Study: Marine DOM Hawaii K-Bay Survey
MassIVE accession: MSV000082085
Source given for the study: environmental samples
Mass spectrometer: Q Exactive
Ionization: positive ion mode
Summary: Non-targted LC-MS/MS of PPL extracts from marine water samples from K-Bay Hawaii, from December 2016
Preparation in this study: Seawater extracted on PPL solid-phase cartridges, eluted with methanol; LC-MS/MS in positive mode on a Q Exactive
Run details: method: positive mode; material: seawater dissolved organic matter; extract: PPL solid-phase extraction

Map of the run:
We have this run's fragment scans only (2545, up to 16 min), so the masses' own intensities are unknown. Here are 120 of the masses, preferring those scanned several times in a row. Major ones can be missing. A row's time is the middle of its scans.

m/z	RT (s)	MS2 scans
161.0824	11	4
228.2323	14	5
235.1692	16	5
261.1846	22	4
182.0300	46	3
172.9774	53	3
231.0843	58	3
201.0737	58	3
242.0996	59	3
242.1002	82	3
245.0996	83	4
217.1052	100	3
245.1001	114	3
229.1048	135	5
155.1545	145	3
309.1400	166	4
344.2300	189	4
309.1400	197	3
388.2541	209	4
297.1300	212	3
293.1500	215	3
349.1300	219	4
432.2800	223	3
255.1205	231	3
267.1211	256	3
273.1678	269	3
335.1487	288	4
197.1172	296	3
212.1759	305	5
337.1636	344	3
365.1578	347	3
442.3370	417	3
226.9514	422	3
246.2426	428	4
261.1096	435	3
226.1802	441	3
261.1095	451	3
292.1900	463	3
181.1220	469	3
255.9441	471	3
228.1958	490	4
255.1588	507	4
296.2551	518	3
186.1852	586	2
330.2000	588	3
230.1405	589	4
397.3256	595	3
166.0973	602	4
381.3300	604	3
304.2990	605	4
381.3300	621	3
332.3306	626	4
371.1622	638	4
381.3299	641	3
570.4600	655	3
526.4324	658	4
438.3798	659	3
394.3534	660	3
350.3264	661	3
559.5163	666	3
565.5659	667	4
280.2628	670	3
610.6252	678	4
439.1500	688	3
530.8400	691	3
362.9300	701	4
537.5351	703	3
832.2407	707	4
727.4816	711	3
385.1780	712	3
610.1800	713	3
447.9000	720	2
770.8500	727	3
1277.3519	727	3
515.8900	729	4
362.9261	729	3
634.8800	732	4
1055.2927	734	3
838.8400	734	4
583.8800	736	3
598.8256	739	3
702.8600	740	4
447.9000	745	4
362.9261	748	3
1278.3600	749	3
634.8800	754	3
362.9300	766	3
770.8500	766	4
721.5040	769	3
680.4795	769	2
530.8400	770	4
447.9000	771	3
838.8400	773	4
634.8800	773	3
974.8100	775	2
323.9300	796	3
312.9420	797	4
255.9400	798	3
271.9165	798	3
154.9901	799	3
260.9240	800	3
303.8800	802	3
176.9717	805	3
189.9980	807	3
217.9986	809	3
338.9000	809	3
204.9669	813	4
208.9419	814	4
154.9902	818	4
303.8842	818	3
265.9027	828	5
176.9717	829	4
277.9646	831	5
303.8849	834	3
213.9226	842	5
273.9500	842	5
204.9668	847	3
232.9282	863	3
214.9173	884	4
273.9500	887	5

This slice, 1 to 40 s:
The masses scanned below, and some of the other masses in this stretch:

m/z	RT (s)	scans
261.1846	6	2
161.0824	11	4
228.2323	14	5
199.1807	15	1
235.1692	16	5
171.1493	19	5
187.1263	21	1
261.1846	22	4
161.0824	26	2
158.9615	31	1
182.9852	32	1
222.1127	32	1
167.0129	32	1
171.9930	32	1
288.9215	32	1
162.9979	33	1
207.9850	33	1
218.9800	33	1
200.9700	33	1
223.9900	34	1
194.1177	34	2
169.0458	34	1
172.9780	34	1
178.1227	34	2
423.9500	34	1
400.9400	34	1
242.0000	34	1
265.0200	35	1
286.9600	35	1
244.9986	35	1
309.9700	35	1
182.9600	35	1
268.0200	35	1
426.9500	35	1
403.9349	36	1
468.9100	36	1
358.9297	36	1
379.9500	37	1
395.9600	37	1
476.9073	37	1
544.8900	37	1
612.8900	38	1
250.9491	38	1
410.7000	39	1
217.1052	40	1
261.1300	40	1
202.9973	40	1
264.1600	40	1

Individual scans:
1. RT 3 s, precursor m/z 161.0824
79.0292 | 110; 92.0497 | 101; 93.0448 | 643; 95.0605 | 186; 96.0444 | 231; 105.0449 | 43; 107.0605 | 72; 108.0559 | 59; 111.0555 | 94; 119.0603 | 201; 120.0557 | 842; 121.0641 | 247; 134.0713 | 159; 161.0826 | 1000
Composition C8H9N4+; not identified further. (p = 1.00).
Peak assignments:
- 161.0826 = C8H9N4+ precursor
- 134.0713 = C7H8N3+ (loss of HCN)
- 120.0557 = C6H6N3+ (loss of C2H3N)
- 119.0603 = C7H7N2+ (loss of CH2N2)
- 108.0559 = C5H6N3+ (loss of C3H3N)
- 107.0605 = C6H7N2+ (loss of C2H2N2)
- 105.0449 = C6H5N2+ (loss of C2H4N2)
- 95.0605 = C5H7N2+ (loss of C3H2N2)
- 93.0448 = C5H5N2+ (loss of C3H4N2)
- 92.0497 = C6H6N+ (loss of C2H3N3)
- 79.0292 = C4H3N2+ (loss of C4H6N2)

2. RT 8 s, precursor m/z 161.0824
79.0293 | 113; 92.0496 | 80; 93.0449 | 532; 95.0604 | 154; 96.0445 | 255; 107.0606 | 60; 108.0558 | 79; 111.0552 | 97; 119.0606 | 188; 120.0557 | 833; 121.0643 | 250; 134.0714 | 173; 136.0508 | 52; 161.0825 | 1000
Composition C8H9N4+; not identified further. (p = 0.97).
Peak assignments:
- 161.0825 = C8H9N4+ precursor
- 134.0714 = C7H8N3+ (loss of HCN)
- 120.0557 = C6H6N3+ (loss of C2H3N)
- 119.0606 = C7H7N2+ (loss of CH2N2)
- 108.0558 = C5H6N3+ (loss of C3H3N)
- 107.0606 = C6H7N2+ (loss of C2H2N2)
- 95.0604 = C5H7N2+ (loss of C3H2N2)
- 93.0449 = C5H5N2+ (loss of C3H4N2)
- 92.0496 = C6H6N+ (loss of C2H3N3)
- 79.0293 = C4H3N2+ (loss of C4H6N2)

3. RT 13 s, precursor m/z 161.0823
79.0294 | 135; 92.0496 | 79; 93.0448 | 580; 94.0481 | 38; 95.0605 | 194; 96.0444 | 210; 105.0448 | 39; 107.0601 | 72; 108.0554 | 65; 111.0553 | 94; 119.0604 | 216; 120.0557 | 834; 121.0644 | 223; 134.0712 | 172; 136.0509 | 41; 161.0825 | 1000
Composition C8H9N4+; not identified further. (p = 1.00).
Peak assignments:
- 161.0825 = C8H9N4+ precursor
- 134.0712 = C7H8N3+ (loss of HCN)
- 120.0557 = C6H6N3+ (loss of C2H3N)
- 119.0604 = C7H7N2+ (loss of CH2N2)
- 108.0554 = C5H6N3+ (loss of C3H3N)
- 107.0601 = C6H7N2+ (loss of C2H2N2)
- 105.0448 = C6H5N2+ (loss of C2H4N2)
- 95.0605 = C5H7N2+ (loss of C3H2N2)
- 93.0448 = C5H5N2+ (loss of C3H4N2)
- 92.0496 = C6H6N+ (loss of C2H3N3)
- 79.0294 = C4H3N2+ (loss of C4H6N2)

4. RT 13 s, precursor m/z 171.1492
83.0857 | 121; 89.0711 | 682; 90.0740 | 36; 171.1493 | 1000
Likely formula C9H18N2O ([M+H]+, ion C9H19N2O+). (p = 0.91).
Peak assignments:
- 171.1493 = C9H19N2O+ precursor
- 89.0711 = C3H9N2O+ (loss of C6H10)
- 83.0857 = C6H11+ (loss of C3H8N2O)
Candidates for C9H18N2O [M+H]+, with the chance of each:
- 3-Cyclohexyl-1,1-dimethylurea, CN(C)C(=O)NC1CCCCC1 8%
- 1-Cyclohexyl-3-ethylurea, CCNC(=O)NC1CCCCC1 4%
- none of these 88%

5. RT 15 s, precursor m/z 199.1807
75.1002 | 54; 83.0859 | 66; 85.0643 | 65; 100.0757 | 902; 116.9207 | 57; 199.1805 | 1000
Likely formula C11H22N2O ([M+H]+, ion C11H23N2O+). (p = 0.90).
Peak assignments:
- 199.1805 = C11H23N2O+ precursor
- 100.0757 = C5H10NO+ (loss of C6H13N)
- 85.0643 = C5H9O+
- 83.0859 = C6H11+

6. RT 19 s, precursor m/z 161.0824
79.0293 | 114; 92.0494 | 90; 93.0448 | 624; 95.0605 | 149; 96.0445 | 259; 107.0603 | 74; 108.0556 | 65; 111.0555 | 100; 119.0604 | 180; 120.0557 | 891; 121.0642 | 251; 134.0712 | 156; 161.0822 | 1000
Composition C8H9N4+; not identified further. (p = 0.97).
Peak assignments:
- 161.0822 = C8H9N4+ precursor
- 134.0712 = C7H8N3+ (loss of HCN)
- 120.0557 = C6H6N3+ (loss of C2H3N)
- 119.0604 = C7H7N2+ (loss of CH2N2)
- 108.0556 = C5H6N3+ (loss of C3H3N)
- 107.0603 = C6H7N2+ (loss of C2H2N2)
- 95.0605 = C5H7N2+ (loss of C3H2N2)
- 93.0448 = C5H5N2+ (loss of C3H4N2)
- 92.0494 = C6H6N+ (loss of C2H3N3)
- 79.0293 = C4H3N2+ (loss of C4H6N2)

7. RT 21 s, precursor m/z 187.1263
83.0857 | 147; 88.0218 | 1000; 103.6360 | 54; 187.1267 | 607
[M+H]+ of C9H18N2S, probably 3-cyclohexyl-1,1-dimethylthiourea, CN(C)C(=S)NC1CCCCC1. (p = 0.72).
Peak assignments:
- 187.1267 = C9H19N2S+ precursor
- 88.0218 = C3H6NS+ (loss of C6H13N)
- 83.0857 = C6H11+ from *C1CCCCC1
Candidates for C9H18N2S [M+H]+, with the chance of each:
- 3-cyclohexyl-1,1-dimethylthiourea, CN(C)C(=S)NC1CCCCC1 72%
- none of these 28%

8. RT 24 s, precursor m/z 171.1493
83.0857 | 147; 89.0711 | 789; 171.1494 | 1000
Likely formula C9H18N2O ([M+H]+, ion C9H19N2O+). (p = 0.89).
Peak assignments:
- 171.1494 = C9H19N2O+ precursor
- 89.0711 = C3H9N2O+ (loss of C6H10)
- 83.0857 = C6H11+ (loss of C3H8N2O)
Candidates for C9H18N2O [M+H]+, with the chance of each:
- 3-Cyclohexyl-1,1-dimethylurea, CN(C)C(=O)NC1CCCCC1 25%
- 1-Cyclohexyl-3-ethylurea, CCNC(=O)NC1CCCCC1 5%
- none of these 70%

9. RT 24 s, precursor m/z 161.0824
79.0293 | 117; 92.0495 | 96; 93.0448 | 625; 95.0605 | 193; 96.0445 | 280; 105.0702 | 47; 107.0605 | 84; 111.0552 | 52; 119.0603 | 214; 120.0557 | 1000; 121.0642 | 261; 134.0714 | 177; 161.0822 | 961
Composition C8H9N4+; not identified further. (p = 1.00).
Peak assignments:
- 161.0822 = C8H9N4+ precursor
- 134.0714 = C7H8N3+ (loss of HCN)
- 120.0557 = C6H6N3+ (loss of C2H3N)
- 119.0603 = C7H7N2+ (loss of CH2N2)
- 107.0605 = C6H7N2+ (loss of C2H2N2)
- 95.0605 = C5H7N2+ (loss of C3H2N2)
- 93.0448 = C5H5N2+ (loss of C3H4N2)
- 92.0495 = C6H6N+ (loss of C2H3N3)
- 79.0293 = C4H3N2+ (loss of C4H6N2)

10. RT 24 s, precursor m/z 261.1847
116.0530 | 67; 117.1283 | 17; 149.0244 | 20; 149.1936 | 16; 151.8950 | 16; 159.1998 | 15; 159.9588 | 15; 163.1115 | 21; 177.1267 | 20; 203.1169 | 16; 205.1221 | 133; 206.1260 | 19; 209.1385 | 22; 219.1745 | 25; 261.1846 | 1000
Ion formula probably C17H25O2+. (p = 0.70).
Peak assignments:
- 261.1846 = C17H25O2+ precursor
- 219.1745 = C15H23O+ (loss of C2H2O)
- 205.1221 = C13H17O2+ (loss of C4H8)
- 177.1267 = C12H17O+ (loss of C5H8O)
- 163.1115 = C11H15O+ (loss of C6H10O)
- 117.1283 = C7H17O+

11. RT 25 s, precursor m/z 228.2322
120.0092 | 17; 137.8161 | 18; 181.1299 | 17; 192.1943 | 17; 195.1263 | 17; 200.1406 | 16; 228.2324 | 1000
Ion formula probably C14H30NO+. A better scan would help confirm this.

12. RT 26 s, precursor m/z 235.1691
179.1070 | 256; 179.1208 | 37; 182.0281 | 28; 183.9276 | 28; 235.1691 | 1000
Likely formula C15H22O2 ([M+H]+, ion C15H23O2+). (p = 0.84).
Peak assignments:
- 235.1691 = C15H23O2+ precursor
- 179.1070 = C11H15O2+ (loss of C4H8)

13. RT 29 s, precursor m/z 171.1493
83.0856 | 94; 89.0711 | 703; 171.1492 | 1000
Likely formula C9H18N2O ([M+H]+, ion C9H19N2O+). (p = 0.92).
Peak assignments:
- 171.1492 = C9H19N2O+ precursor
- 89.0711 = C3H9N2O+ (loss of C6H10)
- 83.0856 = C6H11+ (loss of C3H8N2O)
Candidates for C9H18N2O [M+H]+, with the chance of each:
- 3-Cyclohexyl-1,1-dimethylurea, CN(C)C(=O)NC1CCCCC1 8%
- 1-Cyclohexyl-3-ethylurea, CCNC(=O)NC1CCCCC1 3%
- none of these 89%

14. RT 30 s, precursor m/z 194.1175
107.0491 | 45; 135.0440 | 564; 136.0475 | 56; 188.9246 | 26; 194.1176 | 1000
Composition C11H16NO2+; not identified further. (p = 0.99).
Peak assignments:
- 194.1176 = C11H16NO2+ precursor
- 135.0440 = C8H7O2+ (loss of C3H9N)
- 107.0491 = C7H7O+ (loss of C4H9NO)

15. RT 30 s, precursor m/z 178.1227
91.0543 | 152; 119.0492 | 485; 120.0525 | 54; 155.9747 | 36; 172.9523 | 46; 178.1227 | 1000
Composition C11H16NO+; not identified further. (p = 1.00).
Peak assignments:
- 178.1227 = C11H16NO+ precursor
- 119.0492 = C8H7O+ (loss of C3H9N)
- 91.0543 = C7H7+ (loss of C4H9NO)

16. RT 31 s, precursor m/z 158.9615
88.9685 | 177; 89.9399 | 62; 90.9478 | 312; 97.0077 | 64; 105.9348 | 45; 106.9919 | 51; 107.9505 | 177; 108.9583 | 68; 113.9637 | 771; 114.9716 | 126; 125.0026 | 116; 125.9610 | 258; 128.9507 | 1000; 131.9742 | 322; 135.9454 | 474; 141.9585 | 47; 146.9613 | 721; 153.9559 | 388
Reads as salt cluster ion. (p = 0.80)

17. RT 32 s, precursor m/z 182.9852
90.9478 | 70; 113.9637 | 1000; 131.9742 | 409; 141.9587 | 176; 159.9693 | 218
Reads as inorganic or metal-containing ion. (p = 0.80)

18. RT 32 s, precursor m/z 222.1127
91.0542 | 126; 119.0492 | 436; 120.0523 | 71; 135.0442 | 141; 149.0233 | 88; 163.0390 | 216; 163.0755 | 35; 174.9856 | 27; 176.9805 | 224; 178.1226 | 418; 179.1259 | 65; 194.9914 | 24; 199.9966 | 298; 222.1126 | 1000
Ion formula probably C12H16NO3+. (p = 0.69).
Peak assignments:
- 222.1126 = C12H16NO3+ precursor
- 178.1226 = C11H16NO+ (loss of CO2)
- 163.0755 = C10H11O2+ (loss of C2H5NO)
- 163.0390 = C9H7O3+ (loss of C3H9N)
- 149.0233 = C8H5O3+ (loss of C4H11N)
- 135.0442 = C8H7O2+ (loss of C4H9NO)
- 119.0492 = C8H7O+
- 91.0542 = C7H7+

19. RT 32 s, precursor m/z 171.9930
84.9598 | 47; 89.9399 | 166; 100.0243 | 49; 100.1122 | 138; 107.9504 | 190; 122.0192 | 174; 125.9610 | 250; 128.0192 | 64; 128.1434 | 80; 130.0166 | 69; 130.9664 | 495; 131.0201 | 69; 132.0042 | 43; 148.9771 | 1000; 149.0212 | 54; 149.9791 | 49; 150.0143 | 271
Reads as inorganic or metal-containing ion. (p = 0.80)

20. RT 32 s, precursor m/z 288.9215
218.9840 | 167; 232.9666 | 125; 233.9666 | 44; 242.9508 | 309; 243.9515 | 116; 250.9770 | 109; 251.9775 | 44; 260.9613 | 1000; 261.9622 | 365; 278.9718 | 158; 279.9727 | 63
Reads as inorganic or metal-containing ion. (p = 0.80)

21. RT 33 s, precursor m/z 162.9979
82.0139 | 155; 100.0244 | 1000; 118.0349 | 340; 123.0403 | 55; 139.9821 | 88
Reads as inorganic or metal-containing ion. A better scan would help confirm this. (p = 0.76)

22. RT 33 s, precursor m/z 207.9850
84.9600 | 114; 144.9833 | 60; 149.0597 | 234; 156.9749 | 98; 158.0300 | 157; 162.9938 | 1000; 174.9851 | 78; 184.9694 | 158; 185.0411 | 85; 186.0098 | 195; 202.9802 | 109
Reads as inorganic or metal-containing ion. A better scan would help confirm this. (p = 0.78)

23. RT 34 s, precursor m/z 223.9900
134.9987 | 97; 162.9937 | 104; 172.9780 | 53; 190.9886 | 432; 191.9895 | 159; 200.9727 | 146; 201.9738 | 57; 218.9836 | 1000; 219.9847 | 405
Reads as metal adduct ion. (p = 0.58)

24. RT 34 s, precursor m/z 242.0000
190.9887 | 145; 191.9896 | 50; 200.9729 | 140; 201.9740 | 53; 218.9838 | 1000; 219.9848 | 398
Reads as inorganic or metal-containing ion. (p = 0.80)

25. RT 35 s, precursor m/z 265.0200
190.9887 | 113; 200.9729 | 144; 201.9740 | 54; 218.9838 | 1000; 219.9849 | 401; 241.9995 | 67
Reads as inorganic or metal-containing ion. (p = 0.80)

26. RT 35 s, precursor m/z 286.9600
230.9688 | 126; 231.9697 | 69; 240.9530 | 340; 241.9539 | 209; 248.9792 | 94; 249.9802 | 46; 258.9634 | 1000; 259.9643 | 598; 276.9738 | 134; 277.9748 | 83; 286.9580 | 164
Reads as inorganic or metal-containing ion. (p = 0.80)

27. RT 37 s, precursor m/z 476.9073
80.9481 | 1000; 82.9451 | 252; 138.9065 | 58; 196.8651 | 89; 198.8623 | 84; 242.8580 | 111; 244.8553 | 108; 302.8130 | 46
Reads as inorganic or metal-containing ion. (p = 0.80)

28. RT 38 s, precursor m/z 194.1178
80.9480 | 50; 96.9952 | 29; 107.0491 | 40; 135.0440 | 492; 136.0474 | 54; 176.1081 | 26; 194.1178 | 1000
Composition C11H16NO2+; not identified further. (p = 0.99).
Peak assignments:
- 194.1178 = C11H16NO2+ precursor
- 176.1081 = C11H14NO+ (loss of H2O)
- 135.0440 = C8H7O2+ (loss of C3H9N)
- 107.0491 = C7H7O+ (loss of C4H9NO)

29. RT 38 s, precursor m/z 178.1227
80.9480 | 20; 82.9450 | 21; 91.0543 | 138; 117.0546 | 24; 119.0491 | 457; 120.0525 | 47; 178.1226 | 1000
Composition C11H16NO+; not identified further. (p = 1.00).
Peak assignments:
- 178.1226 = C11H16NO+ precursor
- 119.0491 = C8H7O+ (loss of C3H9N)
- 91.0543 = C7H7+ (loss of C4H9NO)

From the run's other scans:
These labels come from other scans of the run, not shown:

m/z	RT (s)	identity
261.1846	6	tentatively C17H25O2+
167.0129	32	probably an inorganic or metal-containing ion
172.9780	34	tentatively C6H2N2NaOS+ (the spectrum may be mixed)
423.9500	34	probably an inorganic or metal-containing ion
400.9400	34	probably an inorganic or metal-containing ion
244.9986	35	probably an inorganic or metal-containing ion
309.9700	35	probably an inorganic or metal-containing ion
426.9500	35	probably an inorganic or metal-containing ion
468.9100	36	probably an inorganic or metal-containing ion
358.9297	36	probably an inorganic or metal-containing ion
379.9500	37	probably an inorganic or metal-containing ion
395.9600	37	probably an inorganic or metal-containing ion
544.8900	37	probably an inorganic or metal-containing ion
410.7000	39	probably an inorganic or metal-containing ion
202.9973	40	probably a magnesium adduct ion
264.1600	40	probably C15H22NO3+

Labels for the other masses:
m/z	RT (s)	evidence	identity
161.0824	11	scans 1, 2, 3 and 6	C8H9N4+
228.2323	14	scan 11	tentatively C14H30NO+
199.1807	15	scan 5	probably C11H22N2O [M+H]+
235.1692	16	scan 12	probably C15H22O2 [M+H]+
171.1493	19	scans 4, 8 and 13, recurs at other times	probably C9H18N2O [M+H]+ (perhaps background, or a peak's tail)
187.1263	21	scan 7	likely 3-cyclohexyl-1,1-dimethylthiourea, C9H18N2S [M+H]+
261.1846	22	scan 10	tentatively C17H25O2+
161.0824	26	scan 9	C8H9N4+
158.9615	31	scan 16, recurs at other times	probably a salt cluster ion (perhaps background, or a peak's tail)
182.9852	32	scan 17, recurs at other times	probably an inorganic or metal-containing ion (perhaps background, or a peak's tail)
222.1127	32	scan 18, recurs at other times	tentatively C12H16NO3+ (perhaps background, or a peak's tail)
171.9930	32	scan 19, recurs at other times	probably an inorganic or metal-containing ion (perhaps background, or a peak's tail)
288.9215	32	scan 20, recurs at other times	probably an inorganic or metal-containing ion (perhaps background, or a peak's tail)
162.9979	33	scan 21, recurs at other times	probably an inorganic or metal-containing ion (perhaps background, or a peak's tail)
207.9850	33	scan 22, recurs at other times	probably an inorganic or metal-containing ion (perhaps background, or a peak's tail)
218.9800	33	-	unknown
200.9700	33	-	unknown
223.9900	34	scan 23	probably a metal adduct ion
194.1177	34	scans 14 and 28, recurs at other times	C11H16NO2+ (perhaps background, or a peak's tail)
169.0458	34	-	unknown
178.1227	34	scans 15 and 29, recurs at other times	C11H16NO+ (perhaps background, or a peak's tail)
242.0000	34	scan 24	probably an inorganic or metal-containing ion
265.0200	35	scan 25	probably an inorganic or metal-containing ion
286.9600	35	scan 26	probably an inorganic or metal-containing ion
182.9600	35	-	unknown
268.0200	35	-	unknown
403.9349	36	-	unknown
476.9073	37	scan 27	probably an inorganic or metal-containing ion
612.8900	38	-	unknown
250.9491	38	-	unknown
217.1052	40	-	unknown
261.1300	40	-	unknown